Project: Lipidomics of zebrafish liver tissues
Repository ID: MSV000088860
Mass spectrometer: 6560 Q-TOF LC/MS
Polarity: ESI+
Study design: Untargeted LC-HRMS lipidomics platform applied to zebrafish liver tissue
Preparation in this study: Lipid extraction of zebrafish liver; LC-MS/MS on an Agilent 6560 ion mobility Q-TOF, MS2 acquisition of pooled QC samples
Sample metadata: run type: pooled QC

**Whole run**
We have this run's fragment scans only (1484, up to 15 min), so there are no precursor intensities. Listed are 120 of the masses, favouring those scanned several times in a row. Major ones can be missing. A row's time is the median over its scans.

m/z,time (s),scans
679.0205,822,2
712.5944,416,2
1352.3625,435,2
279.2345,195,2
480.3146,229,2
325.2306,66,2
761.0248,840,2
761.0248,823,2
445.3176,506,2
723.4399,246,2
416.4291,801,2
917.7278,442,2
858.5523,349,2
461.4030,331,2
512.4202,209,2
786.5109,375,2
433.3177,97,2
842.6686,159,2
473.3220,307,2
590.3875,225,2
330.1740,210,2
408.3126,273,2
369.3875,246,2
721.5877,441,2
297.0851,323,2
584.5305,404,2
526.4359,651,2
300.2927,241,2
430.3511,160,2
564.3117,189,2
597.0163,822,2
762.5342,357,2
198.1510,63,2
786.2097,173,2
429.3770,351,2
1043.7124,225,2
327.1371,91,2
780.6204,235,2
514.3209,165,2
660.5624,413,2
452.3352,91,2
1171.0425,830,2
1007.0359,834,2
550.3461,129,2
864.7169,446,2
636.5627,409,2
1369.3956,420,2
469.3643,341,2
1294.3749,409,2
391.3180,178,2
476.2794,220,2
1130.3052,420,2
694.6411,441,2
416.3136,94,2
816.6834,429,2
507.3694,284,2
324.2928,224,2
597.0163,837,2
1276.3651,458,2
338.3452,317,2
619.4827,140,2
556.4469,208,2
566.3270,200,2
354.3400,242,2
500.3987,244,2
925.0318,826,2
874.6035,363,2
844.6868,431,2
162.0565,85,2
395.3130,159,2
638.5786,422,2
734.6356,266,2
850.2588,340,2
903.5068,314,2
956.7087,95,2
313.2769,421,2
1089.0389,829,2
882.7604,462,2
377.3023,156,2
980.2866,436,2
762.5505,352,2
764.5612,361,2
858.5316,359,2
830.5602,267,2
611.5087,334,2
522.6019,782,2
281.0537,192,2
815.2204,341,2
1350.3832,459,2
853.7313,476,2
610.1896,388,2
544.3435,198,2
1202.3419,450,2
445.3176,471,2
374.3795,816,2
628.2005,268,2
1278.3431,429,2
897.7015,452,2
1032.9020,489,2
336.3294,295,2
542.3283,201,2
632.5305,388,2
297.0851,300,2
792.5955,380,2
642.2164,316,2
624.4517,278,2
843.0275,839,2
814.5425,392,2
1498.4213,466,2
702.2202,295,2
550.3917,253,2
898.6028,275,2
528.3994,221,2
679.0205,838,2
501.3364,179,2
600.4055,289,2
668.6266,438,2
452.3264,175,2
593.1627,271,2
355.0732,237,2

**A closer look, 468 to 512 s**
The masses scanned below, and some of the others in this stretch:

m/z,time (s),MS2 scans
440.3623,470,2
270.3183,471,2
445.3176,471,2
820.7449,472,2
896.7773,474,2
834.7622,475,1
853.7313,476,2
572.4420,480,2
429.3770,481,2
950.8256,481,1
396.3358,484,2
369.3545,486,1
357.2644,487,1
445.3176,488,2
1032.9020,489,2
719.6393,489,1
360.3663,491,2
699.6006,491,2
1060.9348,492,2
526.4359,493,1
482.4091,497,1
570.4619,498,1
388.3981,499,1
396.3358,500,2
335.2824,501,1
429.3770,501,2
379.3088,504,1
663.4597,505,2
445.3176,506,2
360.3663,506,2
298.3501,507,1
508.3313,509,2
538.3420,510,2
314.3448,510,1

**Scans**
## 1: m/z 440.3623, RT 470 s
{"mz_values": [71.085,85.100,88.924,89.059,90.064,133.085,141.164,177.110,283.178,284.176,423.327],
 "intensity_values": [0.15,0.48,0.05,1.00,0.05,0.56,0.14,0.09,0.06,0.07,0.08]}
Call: [M+NH4]+ of C22H46O7; a weak lead is CCCCCCCCCCOCCOCCOCCOCCOCCOCCO or something close to it. Likely class: Organooxygen compounds.
Assigned peaks: 71.085 C5H11+ | 89.059 C4H9O2+ | 133.085 C6H13O3+ | 141.164 C10H21+
Structure candidates for C22H46O7 [M+NH4]+, most likely first: CCCCCCCCCCOCCOCCOCCOCCOCCOCCO: 0.27 | CC(C)CCCCCCCOCCOCCOCCOCCOCCOCCO: 0.06 | other: 0.67

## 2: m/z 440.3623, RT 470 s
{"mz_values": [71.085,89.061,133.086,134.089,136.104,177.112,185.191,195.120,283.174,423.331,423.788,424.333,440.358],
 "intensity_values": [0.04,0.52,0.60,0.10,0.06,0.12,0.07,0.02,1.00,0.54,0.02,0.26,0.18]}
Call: [M+NH4]+ of C22H46O7; a weak lead is CCCCCCCCCCOCCOCCOCCOCCOCCOCCO or something close to it. Likely class: Organooxygen compounds.
Assigned peaks: 71.085 C5H11+ | 133.086 C6H13O3+ | 177.112 C8H17O4+ | 283.174 C12H27O7+ | 423.331 C22H47O7+ | 440.358 C22H50NO7+ precursor
Structure candidates for C22H46O7 [M+NH4]+, most likely first: CCCCCCCCCCOCCOCCOCCOCCOCCOCCO: 0.42 | CCCCCCCCC(C)OCCOCCOCCOCCOCCOCCO (in silico): 0.05 | CCCCCC(CCC)COCCOCCOCCOCCOCCOCCO: 0.05 | other: 0.48

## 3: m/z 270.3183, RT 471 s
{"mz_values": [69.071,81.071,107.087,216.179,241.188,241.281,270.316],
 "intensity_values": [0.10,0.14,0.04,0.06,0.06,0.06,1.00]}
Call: Tentative composition C18H40N+.

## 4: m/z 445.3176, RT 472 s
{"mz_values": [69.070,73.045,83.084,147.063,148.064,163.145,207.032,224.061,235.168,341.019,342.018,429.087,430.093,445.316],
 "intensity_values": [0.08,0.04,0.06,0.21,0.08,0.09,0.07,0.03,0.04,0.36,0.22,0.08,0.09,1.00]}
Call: Likely siloxane background ion. A better scan would help confirm this.

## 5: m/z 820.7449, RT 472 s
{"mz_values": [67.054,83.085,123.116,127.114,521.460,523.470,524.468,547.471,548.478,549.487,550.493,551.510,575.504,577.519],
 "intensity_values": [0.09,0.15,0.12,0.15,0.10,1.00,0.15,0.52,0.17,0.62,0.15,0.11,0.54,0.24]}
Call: triacylglycerol; TG 48:2; C51H94O6; [M+NH4]+.
Assigned peaks: 67.054 C5H7+ | 83.085 C6H11+ | 523.470 C33H63O4+ | 547.471 C35H63O4+ | 548.478 C35H64O4+• | 549.487 C35H65O4+ | 577.519 C37H69O4+

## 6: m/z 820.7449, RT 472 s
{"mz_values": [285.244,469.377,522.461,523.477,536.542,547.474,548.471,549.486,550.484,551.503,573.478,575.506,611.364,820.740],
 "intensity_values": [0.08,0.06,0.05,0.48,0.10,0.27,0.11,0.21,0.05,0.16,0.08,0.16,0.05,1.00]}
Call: Lipid: TG 48:2 (C51H94O6, [M+NH4]+).
Assigned peaks: 285.244 C20H31N+• | 549.486 C35H65O4+ | 551.503 C35H67O4+ | 820.740 C51H98NO6+ precursor

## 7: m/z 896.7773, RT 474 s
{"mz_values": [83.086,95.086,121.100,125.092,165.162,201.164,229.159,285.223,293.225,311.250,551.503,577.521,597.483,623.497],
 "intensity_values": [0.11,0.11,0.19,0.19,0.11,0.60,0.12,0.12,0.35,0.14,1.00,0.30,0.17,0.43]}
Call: The ion is C57H102NO6+. Likely class: Glycerolipids.
Assigned peaks: 83.086 C6H11+ | 95.086 C7H11+ | 121.100 C9H13+ | 201.164 C15H21+ | 229.159 C16H21O+ | 293.225 C22H29+ | 551.503 C35H67O4+ | 577.521 C40H67NO+•

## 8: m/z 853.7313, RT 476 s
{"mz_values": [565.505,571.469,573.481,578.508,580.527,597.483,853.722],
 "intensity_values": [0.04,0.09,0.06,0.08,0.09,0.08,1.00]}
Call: Tentative composition C53H98NaO6+. This ion alone may not settle the call.

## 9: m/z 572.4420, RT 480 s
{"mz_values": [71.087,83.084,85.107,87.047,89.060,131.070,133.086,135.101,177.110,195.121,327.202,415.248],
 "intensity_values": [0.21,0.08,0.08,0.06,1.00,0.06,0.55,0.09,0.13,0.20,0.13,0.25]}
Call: Likely formula C28H58O10 ([M+NH4]+, ion C28H62NO10+). Likely class: Organooxygen compounds.
Assigned peaks: 89.060 C4H9O2+ | 131.070 C6H11O3+ | 133.086 C6H13O3+ | 135.101 C6H15O3+
Structure candidates for C28H58O10 [M+NH4]+, most likely first: CCCCCCCCCCOCCOCCOCCOCCOCCOCCOCCOCCOCCO: 0.07 | CCCCCCC(CCC)OCCOCCOCCOCCOCCOCCOCCOCCOCCO: 0.05 | CCCCCCCCC(C)OCCOCCOCCOCCOCCOCCOCCOCCOCCO (in silico): 0.04 | other: 0.84

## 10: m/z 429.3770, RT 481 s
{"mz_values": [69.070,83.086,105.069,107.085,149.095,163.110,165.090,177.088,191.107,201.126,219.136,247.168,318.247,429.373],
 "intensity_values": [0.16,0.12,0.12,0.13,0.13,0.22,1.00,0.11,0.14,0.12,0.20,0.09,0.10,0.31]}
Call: The ion is C29H49O2+.
Assigned peaks: 69.070 C5H9+ | 83.086 C6H11+ | 105.069 C8H9+ | 107.085 C8H11+ | 149.095 C10H13O+ | 165.090 C10H13O2+ | 247.168 C16H23O2+ | 429.373 C29H49O2+ precursor

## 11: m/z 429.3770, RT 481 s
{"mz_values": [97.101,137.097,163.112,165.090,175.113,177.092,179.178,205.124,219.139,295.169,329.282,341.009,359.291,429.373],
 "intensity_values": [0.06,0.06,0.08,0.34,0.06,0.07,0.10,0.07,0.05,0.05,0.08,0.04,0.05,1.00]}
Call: The ion is C29H49O2+.
Assigned peaks: 97.101 C7H13+ | 163.112 C11H15O+ | 165.090 C10H13O2+ | 179.178 C13H23+ | 329.282 C23H37O+ | 429.373 C29H49O2+ precursor

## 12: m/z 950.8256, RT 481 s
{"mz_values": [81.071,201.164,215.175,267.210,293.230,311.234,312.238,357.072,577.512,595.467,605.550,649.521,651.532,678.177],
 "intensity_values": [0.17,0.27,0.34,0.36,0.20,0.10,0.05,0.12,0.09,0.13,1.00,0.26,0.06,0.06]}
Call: [M+NH4]+ of TG 58:7, C61H104O6 (rule-based lipid annotation).
Assigned peaks: 267.210 C20H27+ | 605.550 C39H73O4+ | 651.532 C43H71O4+

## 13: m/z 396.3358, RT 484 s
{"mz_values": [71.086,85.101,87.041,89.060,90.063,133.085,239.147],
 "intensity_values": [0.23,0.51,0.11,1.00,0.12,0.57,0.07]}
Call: Likely formula C20H42O6 ([M+NH4]+, ion C20H46NO6+). Likely class: Organooxygen compounds.
Assigned peaks: 71.086 C5H11+ | 85.101 C6H13+ | 89.060 C4H9O2+ | 133.085 C6H13O3+
Structure candidates for C20H42O6 [M+NH4]+, most likely first: 2-[2-[2-[2-(2-decoxyethoxy)ethoxy]ethoxy]ethoxy]ethanol, CCCCCCCCCCOCCOCCOCCOCCOCCO: 0.52 | CCCCC(C)CCCCOCCOCCOCCOCCOCCO: 0.06 | CCCCCCC(C)CCOCCOCCOCCOCCOCCO: 0.05 | CC(C)CCCCCCCOCCOCCOCCOCCOCCO: 0.04 | CCCCCC(C)CCCOCCOCCOCCOCCOCCO: 0.04 | other: 0.29

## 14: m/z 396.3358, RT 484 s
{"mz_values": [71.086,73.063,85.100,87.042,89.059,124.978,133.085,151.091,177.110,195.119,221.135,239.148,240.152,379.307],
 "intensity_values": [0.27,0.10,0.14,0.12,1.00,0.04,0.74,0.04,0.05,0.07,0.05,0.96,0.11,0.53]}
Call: Likely formula C20H42O6 ([M+NH4]+, ion C20H46NO6+). Likely class: Organooxygen compounds.
Assigned peaks: 71.086 C5H11+ | 85.100 C6H13+ | 89.059 C4H9O2+ | 133.085 C6H13O3+ | 239.148 C10H23O6+
Structure candidates for C20H42O6 [M+NH4]+, most likely first: 2-[2-[2-[2-(2-decoxyethoxy)ethoxy]ethoxy]ethoxy]ethanol, CCCCCCCCCCOCCOCCOCCOCCOCCO: 0.56 | CCCCC(C)CCCCOCCOCCOCCOCCOCCO: 0.06 | CCCCCC(CCC)COCCOCCOCCOCCOCCO: 0.04 | other: 0.34

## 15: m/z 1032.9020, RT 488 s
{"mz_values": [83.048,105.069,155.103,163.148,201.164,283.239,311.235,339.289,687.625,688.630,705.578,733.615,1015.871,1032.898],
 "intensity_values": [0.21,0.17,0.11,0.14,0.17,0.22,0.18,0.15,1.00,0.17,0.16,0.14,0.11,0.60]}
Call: The ion is C67H118NO6+. A better scan would help confirm this.

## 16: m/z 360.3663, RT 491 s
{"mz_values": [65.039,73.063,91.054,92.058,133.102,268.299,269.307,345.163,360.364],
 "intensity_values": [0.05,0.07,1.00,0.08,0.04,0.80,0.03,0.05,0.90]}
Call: Cetalkonium, CCCCCCCCCCCCCCCC[N+](C)(C)Cc1ccccc1 or a close isomer (C25H46N, [M]+). Likely class: Benzene and substituted derivatives.
Assigned peaks: 65.039 C5H5+ | 91.054 C7H7+ | 268.299 C18H38N+ | 360.364 C25H46N+ precursor

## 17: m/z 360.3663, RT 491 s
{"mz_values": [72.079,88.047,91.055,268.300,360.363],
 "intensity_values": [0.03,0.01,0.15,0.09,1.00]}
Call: The ion is C25H46N+. Likely class: Benzene and substituted derivatives.
Assigned peaks: 91.055 C7H7+ | 268.300 C18H38N+ | 360.363 C25H46N+ precursor

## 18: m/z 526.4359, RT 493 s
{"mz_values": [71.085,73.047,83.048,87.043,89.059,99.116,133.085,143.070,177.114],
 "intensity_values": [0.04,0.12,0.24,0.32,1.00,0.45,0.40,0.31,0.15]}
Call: Tentative composition C27H60NO8+.
Assigned peaks: 83.048 C5H7O+ | 87.043 C4H7O2+ | 99.116 C7H15+ | 143.070 C7H11O3+
Structure candidates for C27H56O8 [M+NH4]+, most likely first: CCCCCCCCCCCCCOCCOCCOCCOCCOCCOCCOCCO: 0.14 | other: 0.86

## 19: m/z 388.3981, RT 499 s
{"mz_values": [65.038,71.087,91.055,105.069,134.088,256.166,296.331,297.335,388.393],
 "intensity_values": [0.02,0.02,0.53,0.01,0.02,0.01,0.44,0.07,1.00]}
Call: N-Benzyldimethylstearyl ammonium, CCCCCCCCCCCCCCCCCC[N+](C)(C)Cc1ccccc1 or a close isomer (C27H50N, [M]+). Likely class: Benzene and substituted derivatives.
Assigned peaks: 91.055 C7H7+ | 296.331 C20H42N+ | 388.393 C27H50N+ precursor

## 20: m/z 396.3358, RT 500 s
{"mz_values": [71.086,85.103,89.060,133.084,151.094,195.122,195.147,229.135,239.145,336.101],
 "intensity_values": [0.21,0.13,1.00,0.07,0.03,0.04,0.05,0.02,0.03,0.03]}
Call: Likely formula C20H42O6 ([M+NH4]+, ion C20H46NO6+). Likely class: Organooxygen compounds.
Assigned peaks: 71.086 C5H11+ | 89.060 C4H9O2+ | 195.122 C8H19O5+
Structure candidates for C20H42O6 [M+NH4]+, most likely first: 2-[2-[2-[2-(2-decoxyethoxy)ethoxy]ethoxy]ethoxy]ethanol, CCCCCCCCCCOCCOCCOCCOCCOCCO: 0.14 | CCCCCCCCC(C)OCCOCCOCCOCCOCCO: 0.13 | CCCCCCC(C)CCOCCOCCOCCOCCOCCO: 0.04 | CCCCCCCC(CC)OCCOCCOCCOCCOCCO: 0.03 | other: 0.66

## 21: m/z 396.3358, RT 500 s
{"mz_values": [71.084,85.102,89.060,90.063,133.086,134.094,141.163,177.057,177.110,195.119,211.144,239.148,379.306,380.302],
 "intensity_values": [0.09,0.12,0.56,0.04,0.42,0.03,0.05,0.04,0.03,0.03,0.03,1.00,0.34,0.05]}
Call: Likely formula C20H42O6 ([M+NH4]+, ion C20H46NO6+). Likely class: Organooxygen compounds.
Assigned peaks: 89.060 C4H9O2+ | 133.086 C6H13O3+ | 141.163 C10H21+ | 239.148 C10H23O6+
Structure candidates for C20H42O6 [M+NH4]+, most likely first: 2-[2-[2-[2-(2-decoxyethoxy)ethoxy]ethoxy]ethoxy]ethanol, CCCCCCCCCCOCCOCCOCCOCCOCCO: 0.52 | CCCCC(C)CCCCOCCOCCOCCOCCOCCO: 0.06 | CCCCCCC(C)CCOCCOCCOCCOCCOCCO: 0.05 | CC(C)CCCCCCCOCCOCCOCCOCCOCCO: 0.04 | CCCCCC(C)CCCOCCOCCOCCOCCOCCO: 0.04 | other: 0.29

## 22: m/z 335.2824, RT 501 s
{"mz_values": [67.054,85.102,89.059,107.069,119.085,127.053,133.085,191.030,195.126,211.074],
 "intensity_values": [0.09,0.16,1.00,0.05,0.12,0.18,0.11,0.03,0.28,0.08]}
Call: Likely formula C18H38O5 ([M+H]+, ion C18H39O5+). Likely class: Organooxygen compounds.
Assigned peaks: 67.054 C5H7+ | 119.085 C9H11+
Structure candidates for C18H38O5 [M+H]+, most likely first: 2-[2-[2-(2-decoxyethoxy)ethoxy]ethoxy]ethanol, CCCCCCCCCCOCCOCCOCCOCCO: 0.25 | 2-[2-[2-[2-(8-methylnonoxy)ethoxy]ethoxy]ethoxy]ethanol, CC(C)CCCCCCCOCCOCCOCCOCCO: 0.04 | 2-[2-[2-[2-(3-methylnonoxy)ethoxy]ethoxy]ethoxy]ethanol, CCCCCCC(C)CCOCCOCCOCCOCCO: 0.03 | other: 0.68

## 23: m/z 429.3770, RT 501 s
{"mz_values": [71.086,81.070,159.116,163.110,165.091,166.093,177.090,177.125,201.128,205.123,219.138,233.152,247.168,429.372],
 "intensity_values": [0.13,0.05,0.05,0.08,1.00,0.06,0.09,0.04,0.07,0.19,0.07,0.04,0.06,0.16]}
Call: The ion is C29H49O2+. Likely class: Prenol lipids.
Assigned peaks: 71.086 C5H11+ | 81.070 C6H9+ | 159.116 C12H15+ | 165.091 C10H13O2+ | 177.090 C11H13O2+ | 201.128 C14H17O+ | 219.138 C14H19O2+ | 247.168 C16H23O2+ | 429.372 C29H49O2+ precursor
Structure candidates, most likely first: Cc1c(C)c2c(c(C)c1O)C=CC(C)(CCCC(C)CCCC(C)CCCC(C)C)O2 as [M+H]+: 0.12 | Tocopherylquinone, CC1=C(C)C(=O)C(CCC(C)(O)CCCC(C)CCCC(C)CCCC(C)C)=C(C)C1=O as [M+H-H2O]+: 0.09 | Cc1c(C)c2c(c(C)c1O)CCC(C)(CCCC(C)CCCC(C)CCCC(C)(C)O)O2 as [M+H-H2O]+: 0.04 | 13-hydroxy-alpha-tocopherol, Cc1c(C)c2c(c(C)c1O)CCC(C)(CCCC(C)CCCC(C)CCCC(C)CO)O2 as [M+H-H2O]+: 0.03 | other: 0.72

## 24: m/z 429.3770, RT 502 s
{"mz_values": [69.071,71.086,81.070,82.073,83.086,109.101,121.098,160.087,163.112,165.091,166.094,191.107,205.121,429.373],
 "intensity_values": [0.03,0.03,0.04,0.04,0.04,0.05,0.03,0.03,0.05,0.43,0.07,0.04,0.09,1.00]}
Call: The ion is C29H49O2+.
Assigned peaks: 71.086 C5H11+ | 81.070 C6H9+ | 83.086 C6H11+ | 109.101 C8H13+ | 163.112 C11H15O+ | 165.091 C10H13O2+ | 191.107 C12H15O2+ | 205.121 C13H17O2+ | 429.373 C29H49O2+ precursor

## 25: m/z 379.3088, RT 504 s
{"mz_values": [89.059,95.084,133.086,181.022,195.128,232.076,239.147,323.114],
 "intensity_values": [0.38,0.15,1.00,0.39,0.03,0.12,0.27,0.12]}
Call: [M+H]+ of C20H42O6; a weak lead is 2-[2-[2-[2-(2-decoxyethoxy)ethoxy]ethoxy]ethoxy]ethanol, CCCCCCCCCCOCCOCCOCCOCCOCCO or something close to it. Likely class: Organooxygen compounds.
Assigned peaks: 89.059 C4H9O2+ | 133.086 C6H13O3+

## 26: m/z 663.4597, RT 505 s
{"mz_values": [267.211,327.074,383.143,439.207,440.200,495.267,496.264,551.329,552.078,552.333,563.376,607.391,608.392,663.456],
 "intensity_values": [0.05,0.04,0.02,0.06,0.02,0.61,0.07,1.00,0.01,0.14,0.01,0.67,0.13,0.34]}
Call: Level 2: Tris(2,4-di-tert-butylphenyl)phosphate | C42H63O4P | [M+H]+ | c1(C(C)(C)C)cc(C(C)(C)C)ccc1OP(=O)(Oc1ccc(C(C)(C)C)cc1C(C)(C)C)Oc1ccc(C(C)(C)C)cc1C(C)(C)C. Compound class: Organic acids and derivatives / Organic phosphoric acids and derivatives.
Assigned peaks: 551.329 C34H48O4P+ | 607.391 C38H56O4P+ | 663.456 C42H64O4P+ precursor

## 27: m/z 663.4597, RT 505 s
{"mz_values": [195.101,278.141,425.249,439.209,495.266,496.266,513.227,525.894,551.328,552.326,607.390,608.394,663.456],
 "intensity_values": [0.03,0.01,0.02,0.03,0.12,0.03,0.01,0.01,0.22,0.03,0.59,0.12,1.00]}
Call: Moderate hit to Tris(2,4-di-tert-butylphenyl)phosphate, CC(C)(C)c1ccc(OP(=O)(Oc2ccc(C(C)(C)C)cc2C(C)(C)C)Oc2ccc(C(C)(C)C)cc2C(C)(C)C)c(C(C)(C)C)c1; C42H63O4P as [M+H]+. The formula is firmer than the structure. Class: Organic phosphoric acids and derivatives.
Assigned peaks: 495.266 C30H40O4P+ | 551.328 C34H48O4P+ | 607.390 C38H56O4P+ | 663.456 C42H64O4P+ precursor

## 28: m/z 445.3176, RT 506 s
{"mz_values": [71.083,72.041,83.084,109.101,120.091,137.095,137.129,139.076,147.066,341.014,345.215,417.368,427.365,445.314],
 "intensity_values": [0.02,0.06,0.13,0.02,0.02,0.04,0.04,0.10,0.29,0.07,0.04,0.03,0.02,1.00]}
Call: Likely formula C22H46O7 ([M+Na]+, ion C22H46NaO7+). Likely class: Organooxygen compounds. This ion alone may not settle the call.
Assigned peaks: 109.101 C8H13+ | 137.095 C9H13O+ | 139.076 C8H11O2+ | 147.066 C6H11O4+ | 445.314 C22H46NaO7+ precursor

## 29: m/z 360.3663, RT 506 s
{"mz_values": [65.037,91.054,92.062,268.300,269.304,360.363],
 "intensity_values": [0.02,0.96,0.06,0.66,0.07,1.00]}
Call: Cetalkonium, CCCCCCCCCCCCCCCC[N+](C)(C)Cc1ccccc1 or a close isomer (C25H46N, [M]+). Likely class: Benzene and substituted derivatives.
Assigned peaks: 91.054 C7H7+ | 268.300 C18H38N+ | 360.363 C25H46N+ precursor

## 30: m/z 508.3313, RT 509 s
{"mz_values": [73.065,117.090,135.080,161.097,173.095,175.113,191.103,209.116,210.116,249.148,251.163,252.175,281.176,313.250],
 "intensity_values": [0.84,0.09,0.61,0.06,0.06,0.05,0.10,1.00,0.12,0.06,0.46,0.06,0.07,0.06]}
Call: Likely formula C28H42O7 ([M+NH4]+, ion C28H46NO7+). Likely class: Benzene and substituted derivatives.
Assigned peaks: 73.065 C4H9O+ | 135.080 C9H11O+ | 209.116 C12H17O3+ | 249.148 C15H21O3+ | 251.163 C15H23O3+
Structure candidates for C28H42O7 [M+NH4]+, most likely first: COCC(C)OCC(O)COc1ccc(C(C)(C)c2ccc(OCC(O)COC(C)C)cc2)cc1 (in silico): 0.16 | other: 0.84

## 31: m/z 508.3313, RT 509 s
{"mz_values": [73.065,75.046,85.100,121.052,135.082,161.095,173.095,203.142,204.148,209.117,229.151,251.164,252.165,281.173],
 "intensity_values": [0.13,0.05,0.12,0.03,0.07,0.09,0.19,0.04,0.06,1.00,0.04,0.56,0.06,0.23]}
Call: Likely formula C28H42O7 ([M+NH4]+, ion C28H46NO7+). Likely class: Benzene and substituted derivatives.
Assigned peaks: 73.065 C4H9O+ | 85.100 C6H13+ | 161.095 C11H13O+ | 173.095 C12H13O+ | 209.117 C12H17O3+ | 251.164 C15H23O3+ | 281.173 C16H25O4+
Structure candidates for C28H42O7 [M+NH4]+, most likely first: COCC(C)OCC(O)COc1ccc(C(C)(C)c2ccc(OCC(O)COC(C)C)cc2)cc1 (in silico): 0.16 | other: 0.84

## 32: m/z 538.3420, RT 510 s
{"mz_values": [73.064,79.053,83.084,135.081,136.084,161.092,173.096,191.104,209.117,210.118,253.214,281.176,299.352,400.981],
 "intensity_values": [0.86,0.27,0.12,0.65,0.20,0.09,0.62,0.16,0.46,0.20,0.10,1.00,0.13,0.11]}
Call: The ion is C29H48NO8+. Likely class: Benzene and substituted derivatives. A better scan would help confirm this.
Assigned peaks: 73.064 C4H9O+ | 135.081 C9H11O+ | 173.096 C12H13O+ | 209.117 C12H17O3+ | 281.176 C19H23NO+•

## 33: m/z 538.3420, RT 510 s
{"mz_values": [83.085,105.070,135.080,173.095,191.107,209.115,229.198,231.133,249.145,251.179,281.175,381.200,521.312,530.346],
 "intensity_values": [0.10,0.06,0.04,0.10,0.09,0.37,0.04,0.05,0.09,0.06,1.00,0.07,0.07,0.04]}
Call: Likely formula C29H44O8 ([M+NH4]+, ion C29H48NO8+). Likely class: Benzene and substituted derivatives.
Assigned peaks: 83.085 C6H11+ | 105.070 C8H9+ | 135.080 C9H11O+ | 173.095 C12H13O+ | 191.107 C12H15O2+ | 251.179 C19H23+ | 281.175 C16H25O4+
Structure candidates for C29H44O8 [M+NH4]+, most likely first: COCC(C)OCC(O)COc1ccc(C(C)(C)c2ccc(OCC(O)COC(C)COC)cc2)cc1 (in silico): 0.20 | other: 0.80

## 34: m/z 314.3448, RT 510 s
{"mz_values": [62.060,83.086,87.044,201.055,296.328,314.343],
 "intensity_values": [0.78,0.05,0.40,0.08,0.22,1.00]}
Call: The ion is C20H44NO+.
Assigned peaks: 62.060 C2H8NO+ | 83.086 C6H11+ | 314.343 C20H44NO+ precursor

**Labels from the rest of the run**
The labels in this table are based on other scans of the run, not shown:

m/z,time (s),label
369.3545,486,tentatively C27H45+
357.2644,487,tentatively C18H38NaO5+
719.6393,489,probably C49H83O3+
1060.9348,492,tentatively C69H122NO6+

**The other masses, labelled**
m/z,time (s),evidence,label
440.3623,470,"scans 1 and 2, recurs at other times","tentatively CCCCCCCCCCOCCOCCOCCOCCOCCOCCO or an isomer, C22H46O7 [M+NH4]+, usually a lab contaminant (perhaps background, or a peak's tail)"
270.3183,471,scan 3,tentatively C18H40N+
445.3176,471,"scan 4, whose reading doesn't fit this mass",not assigned
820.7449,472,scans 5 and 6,"TG 48:2, C51H94O6 [M+NH4]+"
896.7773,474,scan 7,C57H102NO6+
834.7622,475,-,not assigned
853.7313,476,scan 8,tentatively C53H98NaO6+
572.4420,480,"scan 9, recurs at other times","probably C28H58O10 [M+NH4]+ (perhaps background, or a peak's tail)"
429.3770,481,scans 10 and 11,C29H49O2+
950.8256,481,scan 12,"TG 58:7, C61H104O6 [M+NH4]+"
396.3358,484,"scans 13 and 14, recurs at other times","probably C20H42O6 [M+NH4]+ (perhaps background, or a peak's tail)"
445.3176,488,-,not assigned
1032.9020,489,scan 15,probably C67H118NO6+
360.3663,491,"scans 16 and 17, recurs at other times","Cetalkonium or an isomer, C25H46N [M]+, usually a lab contaminant (perhaps background, or a peak's tail)"
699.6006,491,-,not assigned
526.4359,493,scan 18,tentatively C27H60NO8+
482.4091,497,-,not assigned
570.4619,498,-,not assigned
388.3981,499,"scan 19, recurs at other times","N-Benzyldimethylstearyl ammonium or an isomer, C27H50N [M]+, usually a lab contaminant (perhaps background, or a peak's tail)"
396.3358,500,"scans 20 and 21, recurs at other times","probably C20H42O6 [M+NH4]+ (perhaps background, or a peak's tail)"
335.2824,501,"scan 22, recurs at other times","probably C18H38O5 [M+H]+ (perhaps background, or a peak's tail)"
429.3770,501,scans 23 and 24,C29H49O2+
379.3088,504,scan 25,"tentatively 2-[2-[2-[2-(2-decoxyethoxy)ethoxy]ethoxy]ethoxy]ethanol or an isomer, C20H42O6 [M+H]+, usually a lab contaminant"
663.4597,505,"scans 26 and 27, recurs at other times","putatively Tris(2,4-di-tert-butylphenyl)phosphate, C42H63O4P [M+H]+, usually a lab contaminant (perhaps background, or a peak's tail)"
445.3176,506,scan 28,probably C22H46O7 [M+Na]+
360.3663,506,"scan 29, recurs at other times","Cetalkonium or an isomer, C25H46N [M]+, usually a lab contaminant (perhaps background, or a peak's tail)"
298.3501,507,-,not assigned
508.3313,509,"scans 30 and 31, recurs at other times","probably C28H42O7 [M+NH4]+ (perhaps background, or a peak's tail)"
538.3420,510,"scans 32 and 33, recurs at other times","probably C29H44O8 [M+NH4]+ (perhaps background, or a peak's tail)"
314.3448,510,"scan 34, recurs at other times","C20H44NO+ (perhaps background, or a peak's tail)"